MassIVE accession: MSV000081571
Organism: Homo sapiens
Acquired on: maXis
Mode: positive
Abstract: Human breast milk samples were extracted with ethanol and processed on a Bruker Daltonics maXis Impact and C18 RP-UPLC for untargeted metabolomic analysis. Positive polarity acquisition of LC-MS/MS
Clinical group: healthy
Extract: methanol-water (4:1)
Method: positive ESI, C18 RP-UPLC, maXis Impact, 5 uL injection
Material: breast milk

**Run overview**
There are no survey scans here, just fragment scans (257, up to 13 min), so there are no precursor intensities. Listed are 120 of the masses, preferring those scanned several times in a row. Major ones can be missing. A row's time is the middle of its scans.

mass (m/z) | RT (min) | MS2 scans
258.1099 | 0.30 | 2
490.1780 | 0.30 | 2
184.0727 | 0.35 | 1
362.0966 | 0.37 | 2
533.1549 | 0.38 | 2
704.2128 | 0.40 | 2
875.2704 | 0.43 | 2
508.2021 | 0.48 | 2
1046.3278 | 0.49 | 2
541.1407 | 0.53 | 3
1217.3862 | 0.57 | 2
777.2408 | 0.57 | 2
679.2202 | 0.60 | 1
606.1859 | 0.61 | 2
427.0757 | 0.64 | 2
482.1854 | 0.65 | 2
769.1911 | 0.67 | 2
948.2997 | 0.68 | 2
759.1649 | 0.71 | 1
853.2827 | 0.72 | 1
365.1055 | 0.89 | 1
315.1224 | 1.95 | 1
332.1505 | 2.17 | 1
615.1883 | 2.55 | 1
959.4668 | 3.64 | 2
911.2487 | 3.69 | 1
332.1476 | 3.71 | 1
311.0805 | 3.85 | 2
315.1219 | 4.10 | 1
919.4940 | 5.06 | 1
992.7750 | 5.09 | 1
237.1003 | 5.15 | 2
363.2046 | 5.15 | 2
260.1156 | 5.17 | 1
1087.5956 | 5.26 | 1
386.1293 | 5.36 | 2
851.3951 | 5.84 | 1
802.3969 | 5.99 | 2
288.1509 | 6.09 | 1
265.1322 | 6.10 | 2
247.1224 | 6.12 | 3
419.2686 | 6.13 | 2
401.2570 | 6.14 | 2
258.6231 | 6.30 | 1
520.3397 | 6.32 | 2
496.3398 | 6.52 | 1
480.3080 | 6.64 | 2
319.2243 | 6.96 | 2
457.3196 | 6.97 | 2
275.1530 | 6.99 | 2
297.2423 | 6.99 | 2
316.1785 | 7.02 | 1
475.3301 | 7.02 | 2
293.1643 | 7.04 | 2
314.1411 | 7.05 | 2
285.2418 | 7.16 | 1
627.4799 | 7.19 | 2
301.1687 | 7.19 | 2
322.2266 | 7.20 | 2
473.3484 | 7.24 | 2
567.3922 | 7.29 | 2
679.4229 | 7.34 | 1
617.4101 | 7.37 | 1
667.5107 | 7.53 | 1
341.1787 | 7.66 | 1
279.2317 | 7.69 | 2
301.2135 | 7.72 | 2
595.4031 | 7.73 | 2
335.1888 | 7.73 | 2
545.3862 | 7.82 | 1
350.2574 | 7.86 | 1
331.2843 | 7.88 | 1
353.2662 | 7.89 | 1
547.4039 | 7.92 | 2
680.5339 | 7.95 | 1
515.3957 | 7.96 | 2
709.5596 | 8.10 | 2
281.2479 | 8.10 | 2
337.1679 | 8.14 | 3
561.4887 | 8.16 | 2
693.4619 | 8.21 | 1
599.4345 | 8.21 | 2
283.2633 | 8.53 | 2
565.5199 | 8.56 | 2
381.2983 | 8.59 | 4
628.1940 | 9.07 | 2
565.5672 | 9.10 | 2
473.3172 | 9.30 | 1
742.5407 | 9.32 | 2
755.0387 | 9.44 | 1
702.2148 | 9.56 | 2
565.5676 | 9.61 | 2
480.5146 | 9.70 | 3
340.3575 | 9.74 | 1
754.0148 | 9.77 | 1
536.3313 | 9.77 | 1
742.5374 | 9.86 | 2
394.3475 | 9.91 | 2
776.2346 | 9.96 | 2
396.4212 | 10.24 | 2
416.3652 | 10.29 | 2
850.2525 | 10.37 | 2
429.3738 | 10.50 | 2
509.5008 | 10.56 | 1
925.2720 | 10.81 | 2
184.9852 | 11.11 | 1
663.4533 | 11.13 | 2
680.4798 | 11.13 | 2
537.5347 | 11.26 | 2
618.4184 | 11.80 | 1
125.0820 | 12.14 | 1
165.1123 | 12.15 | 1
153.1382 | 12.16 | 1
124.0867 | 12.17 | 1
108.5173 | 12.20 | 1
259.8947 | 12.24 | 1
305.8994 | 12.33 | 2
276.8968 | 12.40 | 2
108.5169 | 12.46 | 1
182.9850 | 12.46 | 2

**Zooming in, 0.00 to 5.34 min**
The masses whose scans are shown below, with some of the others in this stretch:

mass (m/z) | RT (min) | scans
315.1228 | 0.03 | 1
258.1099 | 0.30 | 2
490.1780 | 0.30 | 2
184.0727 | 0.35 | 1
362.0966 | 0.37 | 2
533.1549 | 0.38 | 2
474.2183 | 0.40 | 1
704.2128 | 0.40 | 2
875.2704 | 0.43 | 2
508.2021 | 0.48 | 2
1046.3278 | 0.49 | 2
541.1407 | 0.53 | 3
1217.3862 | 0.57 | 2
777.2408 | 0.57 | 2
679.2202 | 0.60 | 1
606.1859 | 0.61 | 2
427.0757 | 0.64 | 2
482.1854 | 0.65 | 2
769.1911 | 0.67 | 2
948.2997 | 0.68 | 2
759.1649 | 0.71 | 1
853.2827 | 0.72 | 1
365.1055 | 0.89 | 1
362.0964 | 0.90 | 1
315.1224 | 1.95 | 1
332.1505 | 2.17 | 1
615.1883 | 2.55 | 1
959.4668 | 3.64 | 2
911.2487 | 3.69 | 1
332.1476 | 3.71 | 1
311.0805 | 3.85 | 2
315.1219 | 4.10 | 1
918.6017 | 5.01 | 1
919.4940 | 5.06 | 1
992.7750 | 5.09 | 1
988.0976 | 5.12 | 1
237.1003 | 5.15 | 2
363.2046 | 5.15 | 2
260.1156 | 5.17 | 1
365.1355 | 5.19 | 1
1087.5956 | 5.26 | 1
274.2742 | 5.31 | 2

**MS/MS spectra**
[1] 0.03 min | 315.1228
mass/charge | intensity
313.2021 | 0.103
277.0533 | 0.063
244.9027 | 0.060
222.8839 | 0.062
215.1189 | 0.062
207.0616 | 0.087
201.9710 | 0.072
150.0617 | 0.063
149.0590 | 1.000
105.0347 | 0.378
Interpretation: [M+H]+ of C18H18O5; best candidate, uncertain: Diethylene glycol dibenzoate, O=C(OCCOCCOC(=O)c1ccccc1)c1ccccc1. Estimated probability 0.70. Likely class: Benzene and substituted derivatives.
Peak assignments: 149.0590 C9H9O2+
Ranked candidates for C18H18O5 [M+H]+: 70% Diethylene glycol dibenzoate, O=C(OCCOCCOC(=O)c1ccccc1)c1ccccc1 | 30% not listed

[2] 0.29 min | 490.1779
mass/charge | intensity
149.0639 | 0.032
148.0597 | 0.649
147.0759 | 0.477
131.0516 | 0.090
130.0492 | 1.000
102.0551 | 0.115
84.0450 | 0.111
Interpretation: Probably not a sample metabolite as such: magnesium adduct ion, MgC17H30N4O11+. Estimated probability 0.56.

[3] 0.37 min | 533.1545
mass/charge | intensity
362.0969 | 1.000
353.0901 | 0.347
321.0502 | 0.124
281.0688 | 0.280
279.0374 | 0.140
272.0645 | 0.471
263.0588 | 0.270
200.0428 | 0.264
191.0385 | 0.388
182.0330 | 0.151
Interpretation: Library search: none. Tentative formulas, best first: C20H29N4O11S+, score 0.15. Mass differences fit C6H12O6 to 353.0901.

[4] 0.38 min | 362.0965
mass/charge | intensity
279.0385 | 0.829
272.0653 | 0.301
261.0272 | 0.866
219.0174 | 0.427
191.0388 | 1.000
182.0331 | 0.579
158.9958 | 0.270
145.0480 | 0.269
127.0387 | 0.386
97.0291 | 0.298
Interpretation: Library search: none. No confident formula. Mass differences fit C6H12O6 to 182.0331. Small ions: 97.0291 C5H5O2+.

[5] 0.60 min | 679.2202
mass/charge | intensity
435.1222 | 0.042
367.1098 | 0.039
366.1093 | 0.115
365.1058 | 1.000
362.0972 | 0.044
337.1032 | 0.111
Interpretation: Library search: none. Tentative formulas, best first: C27H39N2O18+, score 0.09.

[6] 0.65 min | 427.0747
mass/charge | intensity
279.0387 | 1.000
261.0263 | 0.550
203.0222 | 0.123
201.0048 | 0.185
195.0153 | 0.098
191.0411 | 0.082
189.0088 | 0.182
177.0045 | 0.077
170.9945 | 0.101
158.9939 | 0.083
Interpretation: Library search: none. Tentative formulas, best first: C16H19N4O6S2+, score 0.18.

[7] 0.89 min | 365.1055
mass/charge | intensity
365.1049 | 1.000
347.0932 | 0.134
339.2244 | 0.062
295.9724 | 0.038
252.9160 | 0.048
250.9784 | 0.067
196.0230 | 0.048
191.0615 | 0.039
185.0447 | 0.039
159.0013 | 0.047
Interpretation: Ion formula probably C12H22NaO11+.

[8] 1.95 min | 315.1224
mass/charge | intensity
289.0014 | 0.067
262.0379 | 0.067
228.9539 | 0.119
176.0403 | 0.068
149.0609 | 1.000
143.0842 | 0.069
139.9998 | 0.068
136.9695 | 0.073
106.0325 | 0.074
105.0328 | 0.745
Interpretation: Ion formula C18H19O5+; adduct and structure open.

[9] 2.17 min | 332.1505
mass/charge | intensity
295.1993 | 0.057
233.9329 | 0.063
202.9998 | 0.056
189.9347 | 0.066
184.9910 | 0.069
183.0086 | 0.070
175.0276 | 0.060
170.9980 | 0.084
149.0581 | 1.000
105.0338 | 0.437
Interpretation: Ion formula C18H22NO5+; adduct and structure open. A better scan would help confirm this. Much of the strong signal is not assigned to this ion.

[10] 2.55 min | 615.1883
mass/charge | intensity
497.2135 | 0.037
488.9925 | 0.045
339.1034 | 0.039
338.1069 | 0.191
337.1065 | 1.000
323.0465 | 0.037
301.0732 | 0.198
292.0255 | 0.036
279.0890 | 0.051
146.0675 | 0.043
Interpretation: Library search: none. No confident formula.

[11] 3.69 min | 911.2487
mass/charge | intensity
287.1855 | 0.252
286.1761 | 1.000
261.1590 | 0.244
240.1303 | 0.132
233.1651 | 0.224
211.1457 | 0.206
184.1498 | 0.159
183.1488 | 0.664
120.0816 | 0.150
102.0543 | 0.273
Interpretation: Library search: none. No confident formula. Small ions: 120.0816 C8H10N+, 102.0543 C4H8NO2+. Commonly read as 120.0816 (phenylalanine immonium), though other structures fit.

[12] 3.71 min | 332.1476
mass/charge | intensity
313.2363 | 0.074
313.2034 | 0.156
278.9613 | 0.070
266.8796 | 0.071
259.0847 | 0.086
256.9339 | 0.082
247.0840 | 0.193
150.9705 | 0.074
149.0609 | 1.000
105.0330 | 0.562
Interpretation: Ion formula probably C18H22NO5+. A better scan would help confirm this.

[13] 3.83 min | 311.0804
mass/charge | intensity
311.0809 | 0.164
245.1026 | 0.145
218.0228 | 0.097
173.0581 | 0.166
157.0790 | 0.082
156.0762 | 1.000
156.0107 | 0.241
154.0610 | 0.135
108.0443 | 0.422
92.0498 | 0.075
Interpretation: [M+H]+ of C12H14N4O4S, probably Sulfadimethoxine, COc1cc(NS(=O)(=O)c2ccc(N)cc2)nc(OC)n1. Estimated probability 0.78. Likely class: Benzene and substituted derivatives.
Peak assignments: 92.0498 C6H6N+ from *c1ccc(N)cc1 | 108.0443 C6H6NO+ | 154.0610 C6H8N3O2+ from *Nc1cc(OC)nc(OC)n1 | 156.0107 C6H6NO2S+ from *S(=O)(=O)c1ccc(N)cc1 | 156.0762 C6H10N3O2+ from *Nc1cc(OC)nc(OC)n1 | 173.0581 C9H7N3O+• | 218.0228 C6H8N3O4S+ from *S(=O)(=O)Nc1cc(OC)nc(OC)n1 | 245.1026 C12H13N4O2+ loss of H2O2S | 311.0809 precursor
Ranked candidates for C12H14N4O4S [M+H]+: 78% Sulfadimethoxine, COc1cc(NS(=O)(=O)c2ccc(N)cc2)nc(OC)n1 | 9% sulphamoprine, COc1cc(OC)nc(NS(=O)(=O)c2ccc(N)cc2)n1 | 5% Sulfadoxine, COc1ncnc(NS(=O)(=O)c2ccc(N)cc2)c1OC | 8% not listed

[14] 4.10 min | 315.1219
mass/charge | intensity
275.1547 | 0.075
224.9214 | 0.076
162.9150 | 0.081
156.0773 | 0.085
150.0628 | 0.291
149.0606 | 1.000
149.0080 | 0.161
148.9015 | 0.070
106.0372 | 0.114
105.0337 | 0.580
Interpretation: Likely Diethylene glycol dibenzoate, O=C(OCCOCCOC(=O)c1ccccc1)c1ccccc1 or a close isomer (C18H18O5, [M+H]+). Estimated probability 0.76.
Peak assignments: 105.0337 C7H5O+ | 149.0606 C9H9O2+
Ranked candidates for C18H18O5 [M+H]+: 47% Diethylene glycol dibenzoate, O=C(OCCOCCOC(=O)c1ccccc1)c1ccccc1 | 53% not listed

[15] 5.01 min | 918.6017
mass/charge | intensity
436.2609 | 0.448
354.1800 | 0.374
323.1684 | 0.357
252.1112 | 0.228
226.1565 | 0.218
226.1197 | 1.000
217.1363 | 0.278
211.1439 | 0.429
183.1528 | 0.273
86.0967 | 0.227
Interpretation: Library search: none. No confident formula. Small ions: 86.0967 C5H12N+. Commonly read as 86.0967 (leucine or isoleucine immonium), though other structures fit.

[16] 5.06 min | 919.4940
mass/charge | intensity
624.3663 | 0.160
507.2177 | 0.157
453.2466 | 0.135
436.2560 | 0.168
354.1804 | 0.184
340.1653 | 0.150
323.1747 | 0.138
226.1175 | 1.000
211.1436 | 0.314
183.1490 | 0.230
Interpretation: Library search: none. No confident formula.

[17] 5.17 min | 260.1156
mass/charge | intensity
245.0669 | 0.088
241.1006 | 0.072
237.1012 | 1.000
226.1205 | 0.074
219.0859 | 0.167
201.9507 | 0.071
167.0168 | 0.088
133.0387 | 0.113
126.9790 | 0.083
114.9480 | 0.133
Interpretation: Reads as metal adduct ion. A better scan would help confirm this. Estimated probability 0.69.

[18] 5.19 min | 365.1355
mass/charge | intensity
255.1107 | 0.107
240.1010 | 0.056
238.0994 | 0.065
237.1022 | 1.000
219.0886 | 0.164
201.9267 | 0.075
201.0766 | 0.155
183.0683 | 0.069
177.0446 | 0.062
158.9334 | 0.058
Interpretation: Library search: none. No confident formula.

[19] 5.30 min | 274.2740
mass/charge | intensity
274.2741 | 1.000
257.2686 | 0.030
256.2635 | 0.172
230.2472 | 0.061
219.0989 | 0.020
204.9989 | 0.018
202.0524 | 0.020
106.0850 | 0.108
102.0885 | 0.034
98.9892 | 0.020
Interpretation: Ion formula C16H36NO2+; adduct and structure open.

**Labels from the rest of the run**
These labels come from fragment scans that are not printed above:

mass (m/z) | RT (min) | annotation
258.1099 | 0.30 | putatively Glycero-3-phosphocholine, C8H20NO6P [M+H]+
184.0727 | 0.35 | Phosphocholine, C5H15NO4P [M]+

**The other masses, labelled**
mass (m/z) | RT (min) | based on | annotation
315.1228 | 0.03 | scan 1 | tentatively Diethylene glycol dibenzoate, C18H18O5 [M+H]+, usually a lab contaminant
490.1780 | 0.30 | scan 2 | probably a magnesium adduct ion
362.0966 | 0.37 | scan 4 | unassigned
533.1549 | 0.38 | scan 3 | unassigned
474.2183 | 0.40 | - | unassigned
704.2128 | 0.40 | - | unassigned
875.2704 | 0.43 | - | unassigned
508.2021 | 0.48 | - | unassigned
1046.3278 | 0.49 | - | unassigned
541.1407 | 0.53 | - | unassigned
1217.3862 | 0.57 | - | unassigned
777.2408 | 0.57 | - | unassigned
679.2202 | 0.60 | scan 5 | unassigned
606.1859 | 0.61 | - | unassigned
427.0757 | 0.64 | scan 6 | unassigned
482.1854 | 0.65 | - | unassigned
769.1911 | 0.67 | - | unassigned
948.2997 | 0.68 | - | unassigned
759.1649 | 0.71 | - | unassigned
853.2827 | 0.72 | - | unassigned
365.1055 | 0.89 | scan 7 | tentatively C12H22NaO11+
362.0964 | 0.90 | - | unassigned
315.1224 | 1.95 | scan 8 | probably C18H19O5+
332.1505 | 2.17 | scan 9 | probably C18H22NO5+ (the spectrum may be mixed)
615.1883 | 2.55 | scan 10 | unassigned
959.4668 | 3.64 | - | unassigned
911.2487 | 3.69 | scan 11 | unassigned
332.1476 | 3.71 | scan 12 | tentatively C18H22NO5+
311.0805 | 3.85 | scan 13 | likely Sulfadimethoxine, C12H14N4O4S [M+H]+, often an added standard
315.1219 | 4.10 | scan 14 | likely Diethylene glycol dibenzoate or an isomer, C18H18O5 [M+H]+, usually a lab contaminant
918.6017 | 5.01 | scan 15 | unassigned
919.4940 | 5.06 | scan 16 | unassigned
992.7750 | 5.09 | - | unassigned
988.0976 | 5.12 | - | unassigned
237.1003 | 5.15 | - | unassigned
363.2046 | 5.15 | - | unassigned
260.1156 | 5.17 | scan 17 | probably a metal adduct ion
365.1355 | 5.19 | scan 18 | unassigned
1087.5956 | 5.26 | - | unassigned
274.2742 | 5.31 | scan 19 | probably C16H36NO2+